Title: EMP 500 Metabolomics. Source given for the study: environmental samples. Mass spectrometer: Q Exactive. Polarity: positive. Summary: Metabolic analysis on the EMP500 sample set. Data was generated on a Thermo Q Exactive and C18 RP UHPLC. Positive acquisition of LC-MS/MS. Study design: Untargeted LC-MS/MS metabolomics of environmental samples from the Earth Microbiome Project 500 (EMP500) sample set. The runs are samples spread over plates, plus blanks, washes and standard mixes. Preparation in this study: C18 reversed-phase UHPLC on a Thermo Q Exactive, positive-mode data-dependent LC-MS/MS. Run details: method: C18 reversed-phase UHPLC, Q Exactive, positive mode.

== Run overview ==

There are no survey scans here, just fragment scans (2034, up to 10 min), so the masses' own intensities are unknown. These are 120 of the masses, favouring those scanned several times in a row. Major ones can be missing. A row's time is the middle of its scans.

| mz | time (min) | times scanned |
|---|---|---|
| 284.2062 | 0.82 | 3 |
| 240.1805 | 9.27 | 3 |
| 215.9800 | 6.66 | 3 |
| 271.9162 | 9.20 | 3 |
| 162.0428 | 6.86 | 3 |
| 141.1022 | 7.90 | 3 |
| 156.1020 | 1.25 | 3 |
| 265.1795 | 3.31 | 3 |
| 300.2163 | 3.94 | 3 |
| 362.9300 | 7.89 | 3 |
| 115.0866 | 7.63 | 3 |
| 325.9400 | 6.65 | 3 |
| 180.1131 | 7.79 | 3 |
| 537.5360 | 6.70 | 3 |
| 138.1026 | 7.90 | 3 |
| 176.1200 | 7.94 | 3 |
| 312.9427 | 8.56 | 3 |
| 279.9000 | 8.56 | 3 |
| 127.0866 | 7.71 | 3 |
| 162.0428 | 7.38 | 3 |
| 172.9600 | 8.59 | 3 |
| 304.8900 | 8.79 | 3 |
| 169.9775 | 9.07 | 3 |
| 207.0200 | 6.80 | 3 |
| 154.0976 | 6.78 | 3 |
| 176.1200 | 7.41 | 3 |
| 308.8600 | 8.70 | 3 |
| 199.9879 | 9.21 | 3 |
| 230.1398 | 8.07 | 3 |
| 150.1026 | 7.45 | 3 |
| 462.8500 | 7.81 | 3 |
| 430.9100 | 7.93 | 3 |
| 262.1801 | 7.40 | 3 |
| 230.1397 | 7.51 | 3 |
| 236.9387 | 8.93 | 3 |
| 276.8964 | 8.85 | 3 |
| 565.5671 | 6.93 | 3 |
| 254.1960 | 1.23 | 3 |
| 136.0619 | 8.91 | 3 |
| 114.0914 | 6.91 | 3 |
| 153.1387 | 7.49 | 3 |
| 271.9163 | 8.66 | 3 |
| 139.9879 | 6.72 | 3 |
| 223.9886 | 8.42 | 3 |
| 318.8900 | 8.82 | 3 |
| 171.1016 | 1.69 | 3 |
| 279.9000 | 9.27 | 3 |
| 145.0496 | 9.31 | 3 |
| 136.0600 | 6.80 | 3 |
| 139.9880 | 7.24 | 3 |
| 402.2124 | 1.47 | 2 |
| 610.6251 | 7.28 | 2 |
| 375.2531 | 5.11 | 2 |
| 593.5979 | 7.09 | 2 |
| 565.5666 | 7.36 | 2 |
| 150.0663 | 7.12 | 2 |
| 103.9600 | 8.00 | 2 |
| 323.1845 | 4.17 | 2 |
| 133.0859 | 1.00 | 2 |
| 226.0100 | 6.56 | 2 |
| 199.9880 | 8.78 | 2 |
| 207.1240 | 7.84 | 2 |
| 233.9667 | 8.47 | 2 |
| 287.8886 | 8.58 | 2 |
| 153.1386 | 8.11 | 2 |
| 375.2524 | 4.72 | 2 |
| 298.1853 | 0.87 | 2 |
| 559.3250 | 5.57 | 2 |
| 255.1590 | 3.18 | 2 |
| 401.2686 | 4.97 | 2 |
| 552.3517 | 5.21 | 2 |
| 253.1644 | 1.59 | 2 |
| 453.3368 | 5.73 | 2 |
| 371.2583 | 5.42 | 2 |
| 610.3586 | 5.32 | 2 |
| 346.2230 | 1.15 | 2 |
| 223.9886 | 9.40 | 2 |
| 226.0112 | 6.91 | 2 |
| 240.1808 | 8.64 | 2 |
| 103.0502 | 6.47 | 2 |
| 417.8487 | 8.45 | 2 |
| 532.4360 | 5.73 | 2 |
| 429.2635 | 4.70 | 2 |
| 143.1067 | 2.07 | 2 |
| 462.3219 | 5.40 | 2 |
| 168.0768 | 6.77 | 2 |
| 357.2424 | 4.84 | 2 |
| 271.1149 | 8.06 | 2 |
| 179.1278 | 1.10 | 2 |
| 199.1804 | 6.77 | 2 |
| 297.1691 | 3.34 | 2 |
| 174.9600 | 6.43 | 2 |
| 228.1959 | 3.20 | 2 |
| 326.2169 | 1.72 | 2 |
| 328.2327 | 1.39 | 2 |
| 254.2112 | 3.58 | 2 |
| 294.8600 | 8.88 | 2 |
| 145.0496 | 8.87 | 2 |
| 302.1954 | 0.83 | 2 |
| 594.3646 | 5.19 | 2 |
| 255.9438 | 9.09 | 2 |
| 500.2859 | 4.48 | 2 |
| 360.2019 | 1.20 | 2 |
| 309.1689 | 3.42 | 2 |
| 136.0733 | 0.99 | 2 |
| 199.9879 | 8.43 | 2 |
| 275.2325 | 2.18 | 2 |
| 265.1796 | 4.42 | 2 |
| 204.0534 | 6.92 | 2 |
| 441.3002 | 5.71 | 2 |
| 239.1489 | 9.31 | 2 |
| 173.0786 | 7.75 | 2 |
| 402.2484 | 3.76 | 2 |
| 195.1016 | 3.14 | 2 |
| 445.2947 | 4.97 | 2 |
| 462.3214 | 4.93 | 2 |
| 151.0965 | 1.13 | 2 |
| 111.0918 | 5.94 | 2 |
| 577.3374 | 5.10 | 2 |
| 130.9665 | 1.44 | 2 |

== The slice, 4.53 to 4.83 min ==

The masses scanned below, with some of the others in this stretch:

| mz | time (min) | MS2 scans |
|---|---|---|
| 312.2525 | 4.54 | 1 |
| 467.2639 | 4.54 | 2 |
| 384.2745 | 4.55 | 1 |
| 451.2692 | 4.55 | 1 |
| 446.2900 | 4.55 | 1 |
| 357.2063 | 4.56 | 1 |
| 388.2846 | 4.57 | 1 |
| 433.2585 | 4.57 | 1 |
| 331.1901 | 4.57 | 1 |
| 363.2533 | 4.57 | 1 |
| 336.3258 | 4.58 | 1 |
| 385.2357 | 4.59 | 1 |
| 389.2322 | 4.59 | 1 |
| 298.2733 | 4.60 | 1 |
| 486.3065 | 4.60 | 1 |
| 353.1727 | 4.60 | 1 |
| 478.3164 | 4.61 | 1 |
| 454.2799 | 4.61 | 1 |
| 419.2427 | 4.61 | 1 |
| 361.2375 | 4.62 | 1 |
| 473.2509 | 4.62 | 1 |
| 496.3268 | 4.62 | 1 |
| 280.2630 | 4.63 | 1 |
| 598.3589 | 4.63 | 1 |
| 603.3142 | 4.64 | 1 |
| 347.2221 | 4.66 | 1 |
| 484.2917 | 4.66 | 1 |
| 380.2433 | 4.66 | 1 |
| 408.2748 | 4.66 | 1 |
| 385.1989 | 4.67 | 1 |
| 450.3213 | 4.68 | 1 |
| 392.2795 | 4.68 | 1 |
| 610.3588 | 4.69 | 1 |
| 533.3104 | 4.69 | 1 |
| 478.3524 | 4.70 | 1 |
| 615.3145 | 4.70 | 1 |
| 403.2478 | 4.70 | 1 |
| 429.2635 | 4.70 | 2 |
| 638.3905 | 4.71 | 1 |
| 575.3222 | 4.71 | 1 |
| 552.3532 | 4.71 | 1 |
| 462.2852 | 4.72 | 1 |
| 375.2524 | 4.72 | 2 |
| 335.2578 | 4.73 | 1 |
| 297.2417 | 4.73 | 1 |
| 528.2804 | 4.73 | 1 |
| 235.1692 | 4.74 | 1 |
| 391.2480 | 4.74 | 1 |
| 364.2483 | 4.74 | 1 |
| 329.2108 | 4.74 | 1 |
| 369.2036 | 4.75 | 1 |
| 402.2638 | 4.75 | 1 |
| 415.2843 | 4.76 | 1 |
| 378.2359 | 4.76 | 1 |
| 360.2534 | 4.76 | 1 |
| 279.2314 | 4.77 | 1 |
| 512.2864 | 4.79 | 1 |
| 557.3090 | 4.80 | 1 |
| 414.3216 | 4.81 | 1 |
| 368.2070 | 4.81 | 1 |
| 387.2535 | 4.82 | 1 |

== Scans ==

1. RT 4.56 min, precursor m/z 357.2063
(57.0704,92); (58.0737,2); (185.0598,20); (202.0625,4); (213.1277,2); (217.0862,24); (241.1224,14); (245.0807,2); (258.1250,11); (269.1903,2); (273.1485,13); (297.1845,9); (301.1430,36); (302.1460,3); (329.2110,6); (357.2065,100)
C22H29O4+; most likely C22H28O4 as [M+H]+. No structure assigned. Confidence 0.90.
Assigned peaks:
57.0704 = C4H9+
185.0598 = C12H9O2+
217.0862 = C13H13O3+
241.1224 = C16H17O2+
258.1250 = C16H18O3+•
273.1485 = C17H21O3+
297.1845 = C20H25O2+
301.1430 = C18H21O4+
329.2110 = C21H29O3+
357.2065 = C22H29O4+ precursor
Ranked candidates for C22H28O4 [M+H]+:
COC1=CC(=C2C=C(OC)C=C(C(C)(C)C)C2=O)C(=O)C(C(C)(C)C)=C1, p=16%
COC1=CC(=C2C=C(C(C)(C)C)C(=O)C(C(C)(C)C)=C2)C=C(OC)C1=O, p=11%
COC1=CC(=C2C=C(C(C)(C)C)C(=O)C(C(C)(C)C)=C2)C(=O)C(OC)=C1, p=4%
other, p=69%

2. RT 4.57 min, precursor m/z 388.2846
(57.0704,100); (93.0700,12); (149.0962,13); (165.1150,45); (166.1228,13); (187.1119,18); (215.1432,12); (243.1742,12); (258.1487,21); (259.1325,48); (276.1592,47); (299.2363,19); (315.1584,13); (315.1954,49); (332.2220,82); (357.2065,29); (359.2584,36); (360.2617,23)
C24H38NO3+; most likely C24H37NO3 as [M+H]+. No structure assigned. Confidence 0.93.
Assigned peaks:
57.0704 = C4H9+
93.0700 = C7H9+
149.0962 = C10H13O+
165.1150 = C10H15NO+•
166.1228 = C10H16NO+
187.1119 = C13H15O+
215.1432 = C15H19O+
243.1742 = C17H23O+
258.1487 = C16H20NO2+
259.1325 = C16H19O3+
276.1592 = C16H22NO3+
299.2363 = C21H31O+
315.1954 = C20H27O3+
332.2220 = C20H30NO3+
359.2584 = C23H35O3+

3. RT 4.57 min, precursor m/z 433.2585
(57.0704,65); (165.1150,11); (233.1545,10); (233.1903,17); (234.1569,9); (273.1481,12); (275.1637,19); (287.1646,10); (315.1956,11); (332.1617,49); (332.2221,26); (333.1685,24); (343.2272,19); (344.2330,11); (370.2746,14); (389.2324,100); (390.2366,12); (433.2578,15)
Ion formula probably C25H37O6+. Confidence 0.78.
Assigned peaks:
57.0704 = C4H9+
233.1545 = C15H21O2+
233.1903 = C16H25O+
273.1481 = C17H21O3+
275.1637 = C17H23O3+
287.1646 = C18H23O3+
315.1956 = C20H27O3+
332.1617 = C19H24O5+•
333.1685 = C19H25O5+
343.2272 = C22H31O3+
344.2330 = C22H32O3+•
389.2324 = C23H33O5+
433.2578 = C25H37O6+ precursor

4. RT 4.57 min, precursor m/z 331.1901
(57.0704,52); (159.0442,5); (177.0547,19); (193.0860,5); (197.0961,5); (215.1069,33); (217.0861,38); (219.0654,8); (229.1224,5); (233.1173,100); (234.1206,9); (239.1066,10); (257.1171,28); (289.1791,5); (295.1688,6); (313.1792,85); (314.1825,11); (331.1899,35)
Ion formula C20H27O4+; adduct and structure open. Confidence 1.00.
Assigned peaks:
57.0704 = C4H9+
159.0442 = C10H7O2+
177.0547 = C10H9O3+
193.0860 = C11H13O3+
197.0961 = C14H13O+
215.1069 = C14H15O2+
217.0861 = C13H13O3+
219.0654 = C12H11O4+
229.1224 = C15H17O2+
233.1173 = C14H17O3+
257.1171 = C16H17O3+
289.1791 = C18H25O3+
295.1688 = C20H23O2+
313.1792 = C20H25O3+
331.1899 = C20H27O4+ precursor

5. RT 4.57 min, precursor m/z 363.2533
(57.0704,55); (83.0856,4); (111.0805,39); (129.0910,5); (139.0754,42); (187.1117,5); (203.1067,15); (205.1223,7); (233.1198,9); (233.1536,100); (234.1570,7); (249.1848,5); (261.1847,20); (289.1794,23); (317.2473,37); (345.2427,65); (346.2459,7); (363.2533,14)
Ion formula C22H35O4+; adduct and structure open. Confidence 1.00.
Assigned peaks:
57.0704 = C4H9+
83.0856 = C6H11+
111.0805 = C7H11O+
129.0910 = C7H13O2+
139.0754 = C8H11O2+
187.1117 = C13H15O+
203.1067 = C13H15O2+
205.1223 = C13H17O2+
233.1536 = C15H21O2+
249.1848 = C16H25O2+
261.1847 = C17H25O2+
289.1794 = C18H25O3+
317.2473 = C21H33O2+
345.2427 = C22H33O3+
363.2533 = C22H35O4+ precursor

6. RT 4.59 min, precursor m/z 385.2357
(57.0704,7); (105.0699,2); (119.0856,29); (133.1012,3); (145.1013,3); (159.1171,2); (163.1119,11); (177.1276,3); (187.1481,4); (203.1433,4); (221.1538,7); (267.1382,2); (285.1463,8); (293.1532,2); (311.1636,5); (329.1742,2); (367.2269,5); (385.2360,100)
C22H34NaO4+; most likely C22H34O4 as [M+Na]+. No structure assigned. This ion alone may not settle the call. Confidence 0.92.
Assigned peaks:
57.0704 = C4H9+
105.0699 = C8H9+
119.0856 = C9H11+
133.1012 = C10H13+
145.1013 = C11H13+
159.1171 = C12H15+
163.1119 = C11H15O+
177.1276 = C12H17O+
187.1481 = C14H19+
203.1433 = C14H19O+
221.1538 = C14H21O2+
285.1463 = C16H22NaO3+
311.1636 = C18H24NaO3+
329.1742 = C18H26NaO4+
367.2269 = C22H32NaO3+
385.2360 = C22H34NaO4+ precursor

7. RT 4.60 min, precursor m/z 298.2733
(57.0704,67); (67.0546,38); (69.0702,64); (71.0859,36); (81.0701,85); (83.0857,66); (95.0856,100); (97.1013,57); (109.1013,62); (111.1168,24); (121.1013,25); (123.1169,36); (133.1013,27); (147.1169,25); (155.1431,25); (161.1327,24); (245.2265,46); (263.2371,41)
Ion formula C18H36NO2+; adduct and structure open. Confidence 1.00.
Assigned peaks:
57.0704 = C4H9+
67.0546 = C5H7+
69.0702 = C5H9+
71.0859 = C5H11+
81.0701 = C6H9+
83.0857 = C6H11+
95.0856 = C7H11+
97.1013 = C7H13+
109.1013 = C8H13+
111.1168 = C8H15+
121.1013 = C9H13+
123.1169 = C9H15+
133.1013 = C10H13+
147.1169 = C11H15+
155.1431 = C10H19O+
161.1327 = C12H17+
245.2265 = C18H29+
263.2371 = C18H31O+

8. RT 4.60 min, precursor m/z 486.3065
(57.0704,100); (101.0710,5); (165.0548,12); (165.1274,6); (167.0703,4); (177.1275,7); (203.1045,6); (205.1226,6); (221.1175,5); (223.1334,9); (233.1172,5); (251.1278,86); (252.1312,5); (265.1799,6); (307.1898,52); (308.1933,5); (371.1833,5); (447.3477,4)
C25H44NO8+; most likely C25H40O8 as [M+NH4]+. No structure assigned. Confidence 0.90.
Assigned peaks:
57.0704 = C4H9+
165.0548 = C9H9O3+
165.1274 = C11H17O+
177.1275 = C12H17O+
205.1226 = C13H17O2+
221.1175 = C13H17O3+
223.1334 = C13H19O3+
233.1172 = C14H17O3+
251.1278 = C14H19O4+
265.1799 = C16H25O3+
307.1898 = C18H27O4+

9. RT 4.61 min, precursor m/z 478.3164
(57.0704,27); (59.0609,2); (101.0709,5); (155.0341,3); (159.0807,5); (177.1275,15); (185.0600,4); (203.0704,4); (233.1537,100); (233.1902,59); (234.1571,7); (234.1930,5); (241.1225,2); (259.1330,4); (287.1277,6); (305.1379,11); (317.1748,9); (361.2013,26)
C27H44NO6+; most likely C27H40O6 as [M+NH4]+. No structure assigned. Confidence 0.98.
Assigned peaks:
57.0704 = C4H9+
159.0807 = C11H11O+
177.1275 = C12H17O+
203.0704 = C12H11O3+
233.1537 = C15H21O2+
233.1902 = C16H25O+
259.1330 = C16H19O3+
305.1379 = C17H21O5+
317.1748 = C19H25O4+
361.2013 = C21H29O5+

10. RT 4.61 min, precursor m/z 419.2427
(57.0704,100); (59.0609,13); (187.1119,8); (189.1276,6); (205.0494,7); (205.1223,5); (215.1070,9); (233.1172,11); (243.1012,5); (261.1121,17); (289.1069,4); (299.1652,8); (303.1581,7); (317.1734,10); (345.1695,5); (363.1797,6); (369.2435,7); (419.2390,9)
Ion formula C24H35O6+; adduct and structure open. Confidence 0.96.
Assigned peaks:
57.0704 = C4H9+
187.1119 = C13H15O+
189.1276 = C13H17O+
205.0494 = C11H9O4+
205.1223 = C13H17O2+
215.1070 = C14H15O2+
233.1172 = C14H17O3+
243.1012 = C15H15O3+
261.1121 = C15H17O4+
289.1069 = C16H17O5+
299.1652 = C19H23O3+
303.1581 = C18H23O4+
317.1734 = C19H25O4+
345.1695 = C20H25O5+
363.1797 = C20H27O6+
419.2390 = C24H35O6+ precursor

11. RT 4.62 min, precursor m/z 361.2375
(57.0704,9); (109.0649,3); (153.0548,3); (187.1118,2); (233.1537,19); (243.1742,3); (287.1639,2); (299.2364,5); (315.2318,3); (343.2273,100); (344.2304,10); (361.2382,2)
C22H33O4+; most likely C22H32O4 as [M+H]+. No structure assigned. Confidence 0.97.
Assigned peaks:
57.0704 = C4H9+
233.1537 = C15H21O2+
299.2364 = C21H31O+
343.2273 = C22H31O3+
361.2382 = C22H33O4+ precursor

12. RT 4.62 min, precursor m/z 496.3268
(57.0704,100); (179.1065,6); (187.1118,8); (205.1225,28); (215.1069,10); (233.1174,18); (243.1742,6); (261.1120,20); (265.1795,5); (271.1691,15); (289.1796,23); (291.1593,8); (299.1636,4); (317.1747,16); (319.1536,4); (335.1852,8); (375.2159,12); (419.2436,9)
C27H46NO7+; most likely C27H42O7 as [M+NH4]+. No structure assigned. Confidence 0.95.
Assigned peaks:
57.0704 = C4H9+
179.1065 = C11H15O2+
187.1118 = C13H15O+
205.1225 = C13H17O2+
215.1069 = C14H15O2+
233.1174 = C14H17O3+
243.1742 = C17H23O+
261.1120 = C15H17O4+
265.1795 = C16H25O3+
271.1691 = C18H23O2+
289.1796 = C18H25O3+
291.1593 = C17H23O4+
335.1852 = C19H27O5+
419.2436 = C24H35O6+

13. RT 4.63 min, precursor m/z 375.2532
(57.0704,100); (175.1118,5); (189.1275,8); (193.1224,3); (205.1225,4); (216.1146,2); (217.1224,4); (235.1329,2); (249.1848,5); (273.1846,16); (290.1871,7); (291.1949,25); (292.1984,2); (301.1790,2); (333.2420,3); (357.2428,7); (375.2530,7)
Ion formula C23H35O4+; adduct and structure open. Confidence 0.99.
Assigned peaks:
57.0704 = C4H9+
175.1118 = C12H15O+
189.1275 = C13H17O+
249.1848 = C16H25O2+
273.1846 = C18H25O2+
291.1949 = C18H27O3+
357.2428 = C23H33O3+
375.2530 = C23H35O4+ precursor

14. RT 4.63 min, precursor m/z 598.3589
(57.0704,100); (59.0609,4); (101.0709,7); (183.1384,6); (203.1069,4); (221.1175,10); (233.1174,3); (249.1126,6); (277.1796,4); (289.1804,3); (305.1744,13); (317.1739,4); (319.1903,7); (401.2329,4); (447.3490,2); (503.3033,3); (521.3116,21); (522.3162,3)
C31H52NO10+; most likely C31H48O10 as [M+NH4]+. No structure assigned. Confidence 0.98.
Assigned peaks:
57.0704 = C4H9+
183.1384 = C11H19O2+
203.1069 = C13H15O2+
221.1175 = C13H17O3+
249.1126 = C14H17O4+
277.1796 = C17H25O3+
305.1744 = C18H25O4+
317.1739 = C19H25O4+
319.1903 = C19H27O4+
521.3116 = C29H45O8+

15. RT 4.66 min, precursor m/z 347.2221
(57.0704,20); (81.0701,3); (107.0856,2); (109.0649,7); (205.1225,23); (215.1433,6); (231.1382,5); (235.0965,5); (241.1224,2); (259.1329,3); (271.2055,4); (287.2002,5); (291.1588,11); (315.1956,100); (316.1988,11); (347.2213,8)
C21H31O4+; most likely C21H30O4 as [M+H]+. No structure assigned. Confidence 0.95.
Assigned peaks:
57.0704 = C4H9+
109.0649 = C7H9O+
205.1225 = C13H17O2+
215.1433 = C15H19O+
231.1382 = C15H19O2+
235.0965 = C13H15O4+
271.2055 = C19H27O+
287.2002 = C19H27O2+
291.1588 = C17H23O4+
315.1956 = C20H27O3+
347.2213 = C21H31O4+ precursor

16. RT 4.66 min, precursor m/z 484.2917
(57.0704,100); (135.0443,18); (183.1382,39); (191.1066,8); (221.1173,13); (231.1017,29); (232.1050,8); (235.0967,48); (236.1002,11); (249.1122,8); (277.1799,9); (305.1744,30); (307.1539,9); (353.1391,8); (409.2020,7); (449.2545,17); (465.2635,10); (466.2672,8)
Mass differences fit H2O + NH3 to 449.2545. By mass alone: 57.0704 C4H9+.

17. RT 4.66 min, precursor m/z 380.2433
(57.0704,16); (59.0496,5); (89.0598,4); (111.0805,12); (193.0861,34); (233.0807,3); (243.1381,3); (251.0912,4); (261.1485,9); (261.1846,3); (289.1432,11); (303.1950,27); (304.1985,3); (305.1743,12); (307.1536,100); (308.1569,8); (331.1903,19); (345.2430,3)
C21H34NO5+; most likely C21H30O5 as [M+NH4]+. No structure assigned. Confidence 0.98.
Assigned peaks:
57.0704 = C4H9+
59.0496 = C3H7O+
111.0805 = C7H11O+
193.0861 = C11H13O3+
251.0912 = C13H15O5+
261.1485 = C16H21O3+
303.1950 = C19H27O3+
305.1743 = C18H25O4+
307.1536 = C17H23O5+
331.1903 = C20H27O4+

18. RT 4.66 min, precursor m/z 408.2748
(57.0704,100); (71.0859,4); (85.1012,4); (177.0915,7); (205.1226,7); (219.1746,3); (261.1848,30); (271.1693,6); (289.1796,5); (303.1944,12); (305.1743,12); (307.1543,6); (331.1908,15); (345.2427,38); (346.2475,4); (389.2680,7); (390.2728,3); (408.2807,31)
Ion formula C23H38NO5+; adduct and structure open. Confidence 0.93.
Assigned peaks:
57.0704 = C4H9+
85.1012 = C6H13+
177.0915 = C11H13O2+
205.1226 = C13H17O2+
261.1848 = C17H25O2+
289.1796 = C18H25O3+
303.1944 = C19H27O3+
305.1743 = C18H25O4+
307.1543 = C17H23O5+
331.1908 = C20H27O4+
345.2427 = C22H33O3+

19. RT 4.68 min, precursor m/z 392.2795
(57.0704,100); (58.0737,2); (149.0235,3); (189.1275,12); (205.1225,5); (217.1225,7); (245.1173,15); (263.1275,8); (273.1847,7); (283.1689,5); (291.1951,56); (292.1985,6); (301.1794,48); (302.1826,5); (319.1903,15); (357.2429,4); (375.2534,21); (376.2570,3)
C23H38NO4+; most likely C23H34O4 as [M+NH4]+. No structure assigned. Confidence 0.90.
Assigned peaks:
57.0704 = C4H9+
189.1275 = C13H17O+
205.1225 = C13H17O2+
217.1225 = C14H17O2+
263.1275 = C15H19O4+
273.1847 = C18H25O2+
291.1951 = C18H27O3+
319.1903 = C19H27O4+
357.2429 = C23H33O3+
375.2534 = C23H35O4+

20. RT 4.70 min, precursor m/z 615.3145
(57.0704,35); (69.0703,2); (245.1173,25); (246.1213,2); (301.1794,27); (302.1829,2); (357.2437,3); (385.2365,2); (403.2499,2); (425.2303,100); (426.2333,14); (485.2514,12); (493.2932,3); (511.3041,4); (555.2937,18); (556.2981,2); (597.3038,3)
C32H48NaO10+; most likely C32H48O10 as [M+Na]+. No structure assigned. Confidence 0.86.
Assigned peaks:
57.0704 = C4H9+
245.1173 = C15H17O3+
555.2937 = C30H44NaO8+

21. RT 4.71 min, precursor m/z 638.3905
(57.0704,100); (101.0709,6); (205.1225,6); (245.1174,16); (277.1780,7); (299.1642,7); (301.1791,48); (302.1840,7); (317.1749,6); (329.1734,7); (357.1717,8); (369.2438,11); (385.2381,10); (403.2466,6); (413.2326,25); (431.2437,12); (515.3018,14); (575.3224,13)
Ion formula probably C34H56NO10+. This ion alone may not settle the call. Confidence 0.69.
Assigned peaks:
57.0704 = C4H9+
205.1225 = C13H17O2+
245.1174 = C15H17O3+
299.1642 = C19H23O3+
301.1791 = C19H25O3+
317.1749 = C19H25O4+
329.1734 = C20H25O4+
369.2438 = C24H33O3+
385.2381 = C24H33O4+
403.2466 = C24H35O5+
431.2437 = C25H35O6+
575.3224 = C32H47O9+

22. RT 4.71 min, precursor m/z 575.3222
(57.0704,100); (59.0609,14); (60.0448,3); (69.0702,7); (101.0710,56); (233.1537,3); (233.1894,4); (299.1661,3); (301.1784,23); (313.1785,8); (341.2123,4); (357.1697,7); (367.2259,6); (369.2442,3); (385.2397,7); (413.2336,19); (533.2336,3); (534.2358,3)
By mass alone: 101.0710 C4H9N2O+, 69.0702 C5H9+, 59.0609 C2H7N2+, 57.0704 C4H9+.

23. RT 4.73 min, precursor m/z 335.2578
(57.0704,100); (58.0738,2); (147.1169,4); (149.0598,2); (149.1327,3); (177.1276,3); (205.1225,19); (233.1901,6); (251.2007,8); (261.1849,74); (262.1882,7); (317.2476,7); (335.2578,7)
Ion formula C21H35O3+; adduct and structure open. Confidence 1.00.
Assigned peaks:
57.0704 = C4H9+
147.1169 = C11H15+
205.1225 = C13H17O2+
233.1901 = C16H25O+
251.2007 = C16H27O2+
261.1849 = C17H25O2+
317.2476 = C21H33O2+
335.2578 = C21H35O3+ precursor

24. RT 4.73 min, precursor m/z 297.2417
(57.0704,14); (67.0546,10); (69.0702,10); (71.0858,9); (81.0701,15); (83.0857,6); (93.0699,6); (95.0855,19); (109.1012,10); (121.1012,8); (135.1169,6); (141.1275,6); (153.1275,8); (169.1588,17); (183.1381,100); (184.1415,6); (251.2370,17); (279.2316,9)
Ion formula C18H33O3+; adduct and structure open. Confidence 0.99.
Assigned peaks:
57.0704 = C4H9+
67.0546 = C5H7+
69.0702 = C5H9+
71.0858 = C5H11+
81.0701 = C6H9+
83.0857 = C6H11+
93.0699 = C7H9+
95.0855 = C7H11+
109.1012 = C8H13+
121.1012 = C9H13+
135.1169 = C10H15+
141.1275 = C9H17O+
153.1275 = C10H17O+
169.1588 = C11H21O+
183.1381 = C11H19O2+
251.2370 = C17H31O+
279.2316 = C18H31O2+

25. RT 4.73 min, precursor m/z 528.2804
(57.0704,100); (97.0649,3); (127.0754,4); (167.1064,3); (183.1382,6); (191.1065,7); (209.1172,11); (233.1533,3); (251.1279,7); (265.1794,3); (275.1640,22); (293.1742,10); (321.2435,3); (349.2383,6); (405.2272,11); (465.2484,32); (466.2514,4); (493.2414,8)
C26H42NO10+; most likely C26H38O10 as [M+NH4]+. No structure assigned. Confidence 0.96.
Assigned peaks:
57.0704 = C4H9+
127.0754 = C7H11O2+
183.1382 = C11H19O2+
191.1065 = C12H15O2+
209.1172 = C12H17O3+
251.1279 = C14H19O4+
275.1640 = C17H23O3+
293.1742 = C17H25O4+
349.2383 = C21H33O4+
405.2272 = C23H33O6+
465.2484 = C25H37O8+
493.2414 = C26H37O9+

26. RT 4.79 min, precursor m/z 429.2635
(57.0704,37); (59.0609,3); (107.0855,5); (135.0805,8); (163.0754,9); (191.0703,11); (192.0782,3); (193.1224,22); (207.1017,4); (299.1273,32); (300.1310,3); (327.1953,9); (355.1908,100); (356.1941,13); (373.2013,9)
Ion formula probably C26H37O5+. Confidence 0.58.
Assigned peaks:
57.0704 = C4H9+
107.0855 = C8H11+
135.0805 = C9H11O+
163.0754 = C10H11O2+
191.0703 = C11H11O3+
193.1224 = C12H17O2+
207.1017 = C12H15O3+
299.1273 = C18H19O4+
327.1953 = C21H27O3+
355.1908 = C22H27O4+
373.2013 = C22H29O5+

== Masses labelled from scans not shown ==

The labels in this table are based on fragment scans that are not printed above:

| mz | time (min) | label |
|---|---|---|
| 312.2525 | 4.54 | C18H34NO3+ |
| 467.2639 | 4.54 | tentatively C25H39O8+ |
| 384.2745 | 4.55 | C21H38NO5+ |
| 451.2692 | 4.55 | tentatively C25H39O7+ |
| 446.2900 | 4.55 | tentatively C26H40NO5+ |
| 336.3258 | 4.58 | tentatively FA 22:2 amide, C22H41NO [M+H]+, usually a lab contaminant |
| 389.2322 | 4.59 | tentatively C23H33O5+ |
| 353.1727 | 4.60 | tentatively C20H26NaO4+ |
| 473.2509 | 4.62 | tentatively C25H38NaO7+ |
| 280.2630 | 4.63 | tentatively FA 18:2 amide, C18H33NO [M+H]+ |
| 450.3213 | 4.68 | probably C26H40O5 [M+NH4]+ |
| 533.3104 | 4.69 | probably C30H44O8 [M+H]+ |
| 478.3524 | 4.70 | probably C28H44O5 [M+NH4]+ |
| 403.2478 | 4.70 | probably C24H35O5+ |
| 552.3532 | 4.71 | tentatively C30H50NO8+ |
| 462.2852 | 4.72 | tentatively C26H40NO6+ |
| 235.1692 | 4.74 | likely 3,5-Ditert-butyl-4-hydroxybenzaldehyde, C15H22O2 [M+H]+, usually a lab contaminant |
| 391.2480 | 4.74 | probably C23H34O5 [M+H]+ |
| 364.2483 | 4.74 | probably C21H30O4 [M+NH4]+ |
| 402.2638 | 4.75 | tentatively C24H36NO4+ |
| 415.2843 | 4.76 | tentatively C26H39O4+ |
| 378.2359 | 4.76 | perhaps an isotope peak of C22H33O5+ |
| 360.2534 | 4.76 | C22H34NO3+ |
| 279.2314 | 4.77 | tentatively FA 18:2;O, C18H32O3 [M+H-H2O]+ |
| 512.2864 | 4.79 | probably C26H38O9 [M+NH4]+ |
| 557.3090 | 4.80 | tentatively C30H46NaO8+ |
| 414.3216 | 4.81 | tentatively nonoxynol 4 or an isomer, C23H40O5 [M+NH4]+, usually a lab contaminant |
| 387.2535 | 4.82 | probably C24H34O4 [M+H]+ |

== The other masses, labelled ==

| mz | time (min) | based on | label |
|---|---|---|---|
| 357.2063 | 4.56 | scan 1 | probably C22H28O4 [M+H]+ |
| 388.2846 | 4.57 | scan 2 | probably C24H37NO3 [M+H]+ |
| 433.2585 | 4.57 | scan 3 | tentatively C25H37O6+ |
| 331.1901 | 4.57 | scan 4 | C20H27O4+ |
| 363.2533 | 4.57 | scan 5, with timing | probably [M+H]+ of the molecule that gives 385.2357 (C22H34O4) |
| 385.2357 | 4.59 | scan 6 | probably C22H34O4 [M+Na]+ |
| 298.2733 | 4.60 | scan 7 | C18H36NO2+ |
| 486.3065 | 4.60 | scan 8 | probably C25H40O8 [M+NH4]+ |
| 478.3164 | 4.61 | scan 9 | probably C27H40O6 [M+NH4]+ |
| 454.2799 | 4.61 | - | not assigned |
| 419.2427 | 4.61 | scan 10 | C24H35O6+ |
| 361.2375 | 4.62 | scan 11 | probably C22H32O4 [M+H]+ |
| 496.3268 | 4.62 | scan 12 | probably C27H42O7 [M+NH4]+ |
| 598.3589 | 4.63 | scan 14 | probably C31H48O10 [M+NH4]+ |
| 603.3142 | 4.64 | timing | probably [M+Na]+ of the molecule that gives 598.3589 (C31H48O10) |
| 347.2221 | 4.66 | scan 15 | probably C21H30O4 [M+H]+ |
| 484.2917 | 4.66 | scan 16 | not assigned |
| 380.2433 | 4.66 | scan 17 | probably C21H30O5 [M+NH4]+ |
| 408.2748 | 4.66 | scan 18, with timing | probably [M+NH4]+ of the molecule that gives 391.2480 (C23H34O5) |
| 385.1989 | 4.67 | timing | probably [M+Na]+ of the molecule that gives 380.2433 (C21H30O5) |
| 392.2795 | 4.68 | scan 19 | probably C23H34O4 [M+NH4]+ |
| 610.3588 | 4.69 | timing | probably [M+NH4]+ of the molecule that gives 615.3145 (C32H48O10) |
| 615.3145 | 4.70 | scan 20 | probably C32H48O10 [M+Na]+ |
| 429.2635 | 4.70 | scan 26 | tentatively C26H37O5+ |
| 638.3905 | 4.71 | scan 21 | tentatively C34H56NO10+ |
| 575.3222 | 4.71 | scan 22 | not assigned |
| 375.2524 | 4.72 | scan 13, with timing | probably [M+H]+ of the molecule that gives 392.2795 (C23H34O4) |
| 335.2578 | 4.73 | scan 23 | C21H35O3+ |
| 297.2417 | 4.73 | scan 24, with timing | probably [M+H]+ of the molecule that gives 279.2314 (tentatively FA 18:2;O) |
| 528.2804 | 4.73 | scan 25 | probably C26H38O10 [M+NH4]+ |
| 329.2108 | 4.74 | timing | probably [M+H-H2O]+ of the molecule that gives 364.2483 (C21H30O4) |
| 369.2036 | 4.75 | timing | probably [M+Na]+ of the molecule that gives 364.2483 (C21H30O4) |
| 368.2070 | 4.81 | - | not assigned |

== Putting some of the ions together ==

- At 4.59 min, 2 masses probably come from one molecule, C22H34O4: 385.2357 [M+Na]+ and 363.2533 [M+H]+.
- At 4.63 min, 2 masses probably come from one molecule, C31H48O10: 598.3589 [M+NH4]+ and 603.3142 [M+Na]+.
- At 4.66 min, 2 masses probably come from one molecule, C21H30O5: 380.2433 [M+NH4]+ and 385.1989 [M+Na]+.
- At 4.68 min, 2 masses probably come from one molecule, C23H34O4: 392.2795 [M+NH4]+ and 375.2524 [M+H]+.
- At 4.70 min, 2 masses probably come from one molecule, C32H48O10: 615.3145 [M+Na]+ and 610.3588 [M+NH4]+.
- At 4.74 min, 2 masses probably come from one molecule, C23H34O5: 391.2480 [M+H]+ and 408.2748 [M+NH4]+.
- At 4.74 min, 3 masses probably come from one molecule, C21H30O4: 364.2483 [M+NH4]+, 369.2036 [M+Na]+ and 329.2108 [M+H-H2O]+.
- At 4.77 min, 2 masses probably come from one molecule, tentatively FA 18:2;O (C18H32O3): 279.2314 [M+H-H2O]+ and 297.2417 [M+H]+.